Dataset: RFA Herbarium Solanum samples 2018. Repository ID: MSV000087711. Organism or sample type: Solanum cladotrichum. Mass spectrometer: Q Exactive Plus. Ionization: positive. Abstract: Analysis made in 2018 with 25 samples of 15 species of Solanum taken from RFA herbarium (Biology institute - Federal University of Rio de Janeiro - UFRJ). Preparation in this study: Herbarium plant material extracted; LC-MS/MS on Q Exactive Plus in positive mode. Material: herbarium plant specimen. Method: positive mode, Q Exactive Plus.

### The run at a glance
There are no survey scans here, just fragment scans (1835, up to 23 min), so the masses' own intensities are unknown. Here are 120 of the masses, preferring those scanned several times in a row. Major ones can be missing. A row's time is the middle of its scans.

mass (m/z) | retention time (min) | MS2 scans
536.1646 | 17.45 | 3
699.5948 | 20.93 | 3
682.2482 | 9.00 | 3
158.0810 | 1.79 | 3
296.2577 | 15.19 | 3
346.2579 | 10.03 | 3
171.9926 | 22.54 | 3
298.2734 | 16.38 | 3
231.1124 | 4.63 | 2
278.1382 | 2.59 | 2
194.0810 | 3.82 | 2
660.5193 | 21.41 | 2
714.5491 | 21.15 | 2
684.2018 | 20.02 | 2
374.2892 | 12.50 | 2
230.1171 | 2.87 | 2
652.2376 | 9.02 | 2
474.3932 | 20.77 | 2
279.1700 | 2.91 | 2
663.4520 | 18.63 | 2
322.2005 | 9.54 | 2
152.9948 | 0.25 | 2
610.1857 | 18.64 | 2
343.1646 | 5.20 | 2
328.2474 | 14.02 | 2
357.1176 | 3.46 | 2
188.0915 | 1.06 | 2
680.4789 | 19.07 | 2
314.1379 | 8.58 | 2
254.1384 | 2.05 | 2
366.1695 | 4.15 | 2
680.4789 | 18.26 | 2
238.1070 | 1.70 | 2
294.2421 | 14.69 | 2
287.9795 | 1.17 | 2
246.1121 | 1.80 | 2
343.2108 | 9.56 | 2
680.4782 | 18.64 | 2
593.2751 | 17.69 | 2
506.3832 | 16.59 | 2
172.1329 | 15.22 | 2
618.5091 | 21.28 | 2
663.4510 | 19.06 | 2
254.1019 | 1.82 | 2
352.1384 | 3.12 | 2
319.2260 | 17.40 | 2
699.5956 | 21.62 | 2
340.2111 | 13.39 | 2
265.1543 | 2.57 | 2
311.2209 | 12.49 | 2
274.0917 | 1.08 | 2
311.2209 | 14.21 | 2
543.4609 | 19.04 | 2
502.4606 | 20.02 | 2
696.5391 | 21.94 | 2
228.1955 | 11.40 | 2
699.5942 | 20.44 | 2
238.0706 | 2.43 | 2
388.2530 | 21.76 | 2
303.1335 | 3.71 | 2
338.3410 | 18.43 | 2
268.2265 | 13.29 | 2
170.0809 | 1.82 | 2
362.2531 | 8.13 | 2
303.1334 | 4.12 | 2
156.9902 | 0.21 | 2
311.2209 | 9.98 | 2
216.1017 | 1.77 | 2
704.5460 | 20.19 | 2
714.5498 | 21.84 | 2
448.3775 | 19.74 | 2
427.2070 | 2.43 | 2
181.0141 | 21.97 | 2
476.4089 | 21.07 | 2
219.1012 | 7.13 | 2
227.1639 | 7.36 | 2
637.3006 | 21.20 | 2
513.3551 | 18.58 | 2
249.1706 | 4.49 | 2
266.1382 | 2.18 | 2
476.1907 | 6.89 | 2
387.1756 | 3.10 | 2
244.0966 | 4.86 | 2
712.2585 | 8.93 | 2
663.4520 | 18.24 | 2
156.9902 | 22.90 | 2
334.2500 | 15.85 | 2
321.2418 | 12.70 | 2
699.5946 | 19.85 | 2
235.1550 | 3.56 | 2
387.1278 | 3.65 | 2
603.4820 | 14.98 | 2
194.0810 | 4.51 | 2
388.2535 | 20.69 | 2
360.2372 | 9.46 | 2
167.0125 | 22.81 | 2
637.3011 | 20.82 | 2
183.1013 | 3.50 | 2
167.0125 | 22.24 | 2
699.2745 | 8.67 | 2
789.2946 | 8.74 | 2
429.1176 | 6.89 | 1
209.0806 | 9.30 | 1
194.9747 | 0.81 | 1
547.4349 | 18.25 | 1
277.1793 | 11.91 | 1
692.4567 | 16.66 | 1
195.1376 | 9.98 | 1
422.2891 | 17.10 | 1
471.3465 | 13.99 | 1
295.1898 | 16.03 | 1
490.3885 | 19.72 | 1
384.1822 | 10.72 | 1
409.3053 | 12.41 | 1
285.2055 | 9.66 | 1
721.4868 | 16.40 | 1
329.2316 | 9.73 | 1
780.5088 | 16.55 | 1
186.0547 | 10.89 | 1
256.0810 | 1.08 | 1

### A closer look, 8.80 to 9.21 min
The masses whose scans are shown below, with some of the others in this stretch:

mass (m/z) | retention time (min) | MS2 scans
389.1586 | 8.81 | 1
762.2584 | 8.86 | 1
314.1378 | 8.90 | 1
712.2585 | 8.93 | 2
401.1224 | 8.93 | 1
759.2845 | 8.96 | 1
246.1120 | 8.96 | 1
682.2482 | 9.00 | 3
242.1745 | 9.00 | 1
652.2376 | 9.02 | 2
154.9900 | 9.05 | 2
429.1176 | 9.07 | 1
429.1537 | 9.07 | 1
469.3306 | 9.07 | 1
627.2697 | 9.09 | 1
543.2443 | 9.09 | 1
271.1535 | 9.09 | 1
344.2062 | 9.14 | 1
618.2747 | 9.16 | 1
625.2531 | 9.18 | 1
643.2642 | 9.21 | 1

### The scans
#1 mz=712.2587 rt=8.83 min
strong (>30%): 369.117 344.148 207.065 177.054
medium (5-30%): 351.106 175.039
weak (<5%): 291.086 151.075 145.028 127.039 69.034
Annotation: Tentative composition C36H42NO14+.
Peak formulas, by exact mass: 127.039: C6H7O3+ | 175.039: C10H7O3+ | 177.054: C10H9O3+ | 207.065: C11H11O4+ | 344.148: C19H22NO5+ | 351.106: C17H19O8+ | 369.117: C17H21O9+

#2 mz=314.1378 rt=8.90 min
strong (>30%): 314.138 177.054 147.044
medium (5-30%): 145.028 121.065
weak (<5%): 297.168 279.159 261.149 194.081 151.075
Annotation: Composition C18H20NO4+; not identified further.
Peak formulas, by exact mass: 121.065: C8H9O+ (loss of C10H11NO3) | 145.028: C9H5O2+ (loss of C9H15NO2) | 147.044: C9H7O2+ (loss of C9H13NO2) | 177.054: C10H9O3+ (loss of C8H11NO) | 314.138: precursor

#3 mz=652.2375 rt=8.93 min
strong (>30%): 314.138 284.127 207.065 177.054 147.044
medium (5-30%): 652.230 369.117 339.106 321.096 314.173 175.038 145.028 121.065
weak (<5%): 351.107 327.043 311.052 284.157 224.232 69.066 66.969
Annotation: Likely formula C34H37NO12 ([M+H]+, ion C34H38NO12+). Class: Cinnamic acids and derivatives. A better scan would help confirm this.
Peak formulas, by exact mass: 121.065: C8H9O+ | 145.028: C9H5O2+ | 147.044: C9H7O2+ | 175.038: C10H7O3+ | 177.054: C10H9O3+ | 207.065: C11H11O4+ | 284.127: C17H18NO3+ | 314.138: C18H20NO4+ | 321.096: C16H17O7+ | 369.117: C17H21O9+ | 652.230: precursor

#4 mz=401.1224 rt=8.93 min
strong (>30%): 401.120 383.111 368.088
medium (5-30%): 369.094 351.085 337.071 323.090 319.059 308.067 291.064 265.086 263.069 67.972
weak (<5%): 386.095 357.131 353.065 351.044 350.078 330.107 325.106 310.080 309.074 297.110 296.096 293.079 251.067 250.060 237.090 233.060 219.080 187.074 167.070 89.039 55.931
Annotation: Likely formula C21H20O8 ([M+H]+, ion C21H21O8+).
Chance of each structure for C21H20O8 [M+H]+: COc1cc(C=CC(=O)O)cc(-c2cc(C=CC(=O)O)cc(OC)c2OC)c1O (30%) | COC(=O)C(=Cc1ccc(O)c(OC)c1)C(=Cc1ccc(O)c(OC)c1)C(=O)O (13%) | COC(=O)C1C(=Cc2ccc(O)c(OC)c2)C(=O)OC1c1ccc(O)c(OC)c1 (7%) | something else (50%)
Peak formulas, by exact mass: 263.069: C17H11O3+ (loss of C4H10O5) | 265.086: C17H13O3+ (loss of C4H8O5) | 319.059: C19H11O5+ | 323.090: C19H15O5+ (loss of C2H6O3) | 337.071: C19H13O6+ | 351.085: C20H15O6+ | 353.065: C19H13O7+ | 368.088: C20H16O7+• | 383.111: C21H19O7+ (loss of H2O) | 401.120: precursor

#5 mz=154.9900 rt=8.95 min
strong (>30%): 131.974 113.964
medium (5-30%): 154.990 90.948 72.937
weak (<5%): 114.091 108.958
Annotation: Likely inorganic or metal-containing ion.

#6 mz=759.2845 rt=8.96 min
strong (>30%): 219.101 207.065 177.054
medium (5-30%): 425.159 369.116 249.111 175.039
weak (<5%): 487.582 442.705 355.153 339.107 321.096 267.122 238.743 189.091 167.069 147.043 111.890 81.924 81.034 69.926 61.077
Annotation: Likely formula C38H46O16 ([M+H]+, ion C38H47O16+). Class: Lignan glycosides.
Chance of each structure for C38H46O16 [M+H]+: COc1cc(CC2COC(c3cc(OC)c(O)c(OC)c3)C2COC2OC(COC(=O)C=Cc3cc(OC)c(O)c(OC)c3)C(O)C(O)C2O)ccc1O (in silico) (14%) | something else (86%)
Peak formulas, by exact mass: 175.039: C10H7O3+ | 177.054: C10H9O3+ | 207.065: C11H11O4+ | 219.101: C13H15O3+ | 249.111: C14H17O4+ | 369.116: C17H21O9+ | 425.159: C24H25O7+

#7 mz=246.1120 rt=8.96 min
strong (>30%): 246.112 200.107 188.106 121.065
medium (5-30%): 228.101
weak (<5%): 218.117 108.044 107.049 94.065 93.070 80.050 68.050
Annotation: Composition C14H16NO3+; not identified further.
Peak formulas, by exact mass: 80.050: C5H6N+ (loss of C9H10O3) | 121.065: C8H9O+ (loss of C6H7NO2) | 188.106: C12H14NO+ (loss of C2H2O2) | 200.107: C13H14NO+ (loss of CH2O2) | 228.101: C14H14NO2+ (loss of H2O) | 246.112: precursor

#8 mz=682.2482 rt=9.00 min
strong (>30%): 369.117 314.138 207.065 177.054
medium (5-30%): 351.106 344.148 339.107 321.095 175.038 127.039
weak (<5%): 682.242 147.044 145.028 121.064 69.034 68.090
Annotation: Tentative composition C35H40NO13+.
Peak formulas, by exact mass: 127.039: C6H7O3+ | 175.038: C10H7O3+ | 177.054: C10H9O3+ | 207.065: C11H11O4+ | 314.138: C18H20NO4+ | 339.107: C16H19O8+ | 344.148: C19H22NO5+ | 369.117: C17H21O9+ | 682.242: precursor

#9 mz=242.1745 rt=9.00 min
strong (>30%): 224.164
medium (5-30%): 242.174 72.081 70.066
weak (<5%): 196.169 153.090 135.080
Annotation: Likely formula C13H23NO3 ([M+H]+, ion C13H24NO3+).
Chance of each structure for C13H23NO3 [M+H]+: O=C(O)CCCCCCCC(=O)N1CCCC1 (in silico) (20%) | something else (80%)
Peak formulas, by exact mass: 70.066: C4H8N+ (loss of C9H16O3) | 72.081: C4H10N+ (loss of C9H14O3) | 196.169: C12H22NO+ (loss of CH2O2) | 224.164: C13H22NO2+ (loss of H2O) | 242.174: precursor

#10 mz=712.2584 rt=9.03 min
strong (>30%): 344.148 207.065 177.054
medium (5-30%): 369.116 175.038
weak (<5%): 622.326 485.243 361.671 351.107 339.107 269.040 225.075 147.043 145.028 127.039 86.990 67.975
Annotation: Tentative composition C36H42NO14+.
Peak formulas, by exact mass: 175.038: C10H7O3+ | 177.054: C10H9O3+ | 207.065: C11H11O4+ | 344.148: C19H22NO5+ | 369.116: C17H21O9+

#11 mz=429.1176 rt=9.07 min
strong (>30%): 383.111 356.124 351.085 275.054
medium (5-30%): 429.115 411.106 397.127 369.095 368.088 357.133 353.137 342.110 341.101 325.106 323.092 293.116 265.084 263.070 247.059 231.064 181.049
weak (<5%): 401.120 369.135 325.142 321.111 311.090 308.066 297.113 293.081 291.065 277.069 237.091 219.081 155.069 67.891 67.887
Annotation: Composition C22H21O9+; not identified further.
Peak formulas, by exact mass: 155.069: C8H11O3+ | 181.049: C9H9O4+ | 231.064: C13H11O4+ (loss of C9H10O5) | 263.070: C17H11O3+ (loss of C5H10O6) | 275.054: C14H11O6+ (loss of C8H10O3) | 293.116: C19H17O3+ (loss of C3H4O6) | 321.111: C20H17O4+ (loss of C2H4O5) | 323.092: C19H15O5+ (loss of C3H6O4) | 325.106: C19H17O5+ (loss of C3H4O4) | 341.101: C19H17O6+ (loss of C3H4O3) | 351.085: C20H15O6+ (loss of C2H6O3) | 356.124: C20H20O6+• | 357.133: C20H21O6+ (loss of C2O3) | 383.111: C21H19O7+ (loss of CH2O2) | 411.106: C22H19O8+ (loss of H2O) | 429.115: precursor

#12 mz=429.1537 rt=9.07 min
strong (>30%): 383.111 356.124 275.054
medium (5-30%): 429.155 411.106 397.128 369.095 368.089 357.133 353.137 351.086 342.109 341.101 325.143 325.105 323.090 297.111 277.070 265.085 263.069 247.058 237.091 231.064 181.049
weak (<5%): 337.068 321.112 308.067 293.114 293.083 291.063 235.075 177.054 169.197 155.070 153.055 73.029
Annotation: Composition C23H25O8+; not identified further.
Chance of each structure for C23H24O8 [M+H]+: CCOC(=O)C(=Cc1ccc(O)c(OC)c1)Oc1ccc(C=CC(=O)OC)cc1OC (6%) | CCOC(=O)C=Cc1cc(OC)c(O)c(-c2cc(C=CC(=O)OC)cc(OC)c2O)c1 (in silico) (4%) | something else (90%)
Peak formulas, by exact mass: 181.049: C9H9O4+ | 231.064: C13H11O4+ (loss of C10H14O4) | 237.091: C16H13O2+ (loss of C7H12O6) | 263.069: C17H11O3+ (loss of C6H14O5) | 265.085: C17H13O3+ (loss of C6H12O5) | 275.054: C14H11O6+ (loss of C9H14O2) | 277.070: C14H13O6+ (loss of C9H12O2) | 297.111: C18H17O4+ (loss of C5H8O4) | 323.090: C19H15O5+ (loss of C4H10O3) | 325.143: C20H21O4+ (loss of C3H4O4) | 341.101: C19H17O6+ (loss of C4H8O2) | 351.086: C20H15O6+ | 356.124: C20H20O6+• | 357.133: C20H21O6+ (loss of C3H4O2) | 383.111: C21H19O7+ (loss of C2H6O) | 397.128: C22H21O7+ (loss of CH4O) | 429.155: precursor

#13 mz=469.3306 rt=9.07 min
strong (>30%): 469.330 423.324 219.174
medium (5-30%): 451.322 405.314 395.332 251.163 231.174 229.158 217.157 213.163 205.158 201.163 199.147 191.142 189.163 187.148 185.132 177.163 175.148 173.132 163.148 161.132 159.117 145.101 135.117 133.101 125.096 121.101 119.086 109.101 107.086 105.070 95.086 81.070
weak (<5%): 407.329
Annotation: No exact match. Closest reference: Asiatic Acid, CC1CCC2(C(=O)O)CCC3(C)C(=CCC4C5(C)CC(O)C(O)C(C)(CO)C5CCC43C)C2C1C ([M+H-H2O]+ 471.3469), shifted by -2.0157 (-H2). Ion formula C30H45O4+. The link is tentative.
Peak formulas, by exact mass: 81.070: C6H9+ | 95.086: C7H11+ | 105.070: C8H9+ | 107.086: C8H11+ | 109.101: C8H13+ | 119.086: C9H11+ | 121.101: C9H13+ | 125.096: C8H13O+ | 133.101: C10H13+ | 135.117: C10H15+ | 145.101: C11H13+ | 159.117: C12H15+ | 161.132: C12H17+ | 163.148: C12H19+ | 173.132: C13H17+ | 175.148: C13H19+ | 177.163: C13H21+ | 185.132: C14H17+ | 187.148: C14H19+ | 189.163: C14H21+ | 191.142: C13H19O+ | 199.147: C15H19+ | 201.163: C15H21+ | 205.158: C14H21O+ | 213.163: C16H21+ | 217.157: C15H21O+ | 219.174: C15H23O+ | 405.314: C29H41O+ (loss of CH2O2 + H2O) | 423.324: C29H43O2+ (loss of CH2O2) | 469.330: precursor

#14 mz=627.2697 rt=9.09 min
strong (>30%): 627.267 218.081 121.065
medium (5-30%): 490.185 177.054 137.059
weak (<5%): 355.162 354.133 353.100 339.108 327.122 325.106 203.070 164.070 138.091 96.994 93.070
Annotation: Low-mass fragments fit 121.065 C8H9O+. Tentative formulas, best first: C36H39N2O8+, score 0.18.

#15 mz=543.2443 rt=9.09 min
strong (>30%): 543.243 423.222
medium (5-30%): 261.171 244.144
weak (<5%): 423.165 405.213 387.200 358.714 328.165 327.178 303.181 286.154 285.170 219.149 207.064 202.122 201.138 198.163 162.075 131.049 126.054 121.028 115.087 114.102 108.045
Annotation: Low-mass fragments fit 115.087 C5H11N2O+, 114.102 C5H12N3+. Tentative formulas, best first: C27H35N4O8+, score 0.10.

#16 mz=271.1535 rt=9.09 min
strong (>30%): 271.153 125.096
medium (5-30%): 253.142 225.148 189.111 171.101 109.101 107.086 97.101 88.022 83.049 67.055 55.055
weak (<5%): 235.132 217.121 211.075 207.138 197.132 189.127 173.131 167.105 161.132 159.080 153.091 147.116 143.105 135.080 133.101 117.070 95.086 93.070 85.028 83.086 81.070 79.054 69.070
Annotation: Composition C14H23O5+; not identified further.
Peak formulas, by exact mass: 55.055: C4H7+ | 67.055: C5H7+ | 81.070: C6H9+ (loss of C8H14O5) | 83.049: C5H7O+ (loss of C9H16O4) | 93.070: C7H9+ (loss of C7H14O5) | 97.101: C7H13+ (loss of C7H10O5) | 107.086: C8H11+ (loss of C6H12O5) | 109.101: C8H13+ (loss of C6H10O5) | 125.096: C8H13O+ (loss of C6H10O4) | 135.080: C9H11O+ (loss of C5H12O4) | 153.091: C9H13O2+ (loss of C5H10O3) | 171.101: C9H15O3+ (loss of C5H8O2) | 189.111: C9H17O4+ (loss of C5H6O) | 189.127: C13H17O+ | 207.138: C13H19O2+ (loss of CH2O2 + H2O) | 225.148: C13H21O3+ (loss of CH2O2) | 235.132: C14H19O3+ (loss of 2 H2O) | 271.153: precursor

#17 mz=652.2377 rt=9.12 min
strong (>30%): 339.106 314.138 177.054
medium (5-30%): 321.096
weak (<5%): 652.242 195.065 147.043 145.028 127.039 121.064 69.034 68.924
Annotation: Composition C34H38NO12+; not identified further. Class: Cinnamic acids and derivatives.
Peak formulas, by exact mass: 177.054: C10H9O3+ | 314.138: C18H20NO4+ | 321.096: C16H17O7+ | 339.106: C16H19O8+ | 652.242: precursor

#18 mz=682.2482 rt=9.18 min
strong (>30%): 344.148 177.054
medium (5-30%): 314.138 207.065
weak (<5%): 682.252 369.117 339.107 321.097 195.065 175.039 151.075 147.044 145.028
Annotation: Tentative composition C35H40NO13+.
Peak formulas, by exact mass: 145.028: C9H5O2+ | 177.054: C10H9O3+ | 207.065: C11H11O4+ | 314.138: C18H20NO4+ | 339.107: C16H19O8+ | 344.148: C19H22NO5+ | 682.252: precursor

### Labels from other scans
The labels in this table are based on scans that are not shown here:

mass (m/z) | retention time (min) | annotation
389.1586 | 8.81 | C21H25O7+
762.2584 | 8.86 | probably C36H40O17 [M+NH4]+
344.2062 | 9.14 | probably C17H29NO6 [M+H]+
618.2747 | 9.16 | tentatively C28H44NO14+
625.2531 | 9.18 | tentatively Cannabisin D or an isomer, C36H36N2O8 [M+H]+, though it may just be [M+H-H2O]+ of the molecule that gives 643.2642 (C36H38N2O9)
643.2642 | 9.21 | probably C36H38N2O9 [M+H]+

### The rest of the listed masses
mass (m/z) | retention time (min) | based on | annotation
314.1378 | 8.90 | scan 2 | C18H20NO4+
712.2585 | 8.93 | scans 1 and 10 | tentatively C36H42NO14+
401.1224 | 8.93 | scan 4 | probably C21H20O8 [M+H]+
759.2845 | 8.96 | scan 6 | probably C38H46O16 [M+H]+
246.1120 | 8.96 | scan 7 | C14H16NO3+
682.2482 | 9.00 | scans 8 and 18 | tentatively C35H40NO13+
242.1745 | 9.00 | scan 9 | probably C13H23NO3 [M+H]+
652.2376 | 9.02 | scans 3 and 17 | probably C34H37NO12 [M+H]+
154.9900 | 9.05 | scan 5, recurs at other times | probably an inorganic or metal-containing ion (perhaps background, or a peak's tail)
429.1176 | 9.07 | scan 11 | C22H21O9+
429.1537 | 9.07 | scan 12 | C23H25O8+
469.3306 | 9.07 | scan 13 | C30H45O4+
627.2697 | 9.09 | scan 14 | not assigned
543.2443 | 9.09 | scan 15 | not assigned
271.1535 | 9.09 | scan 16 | C14H23O5+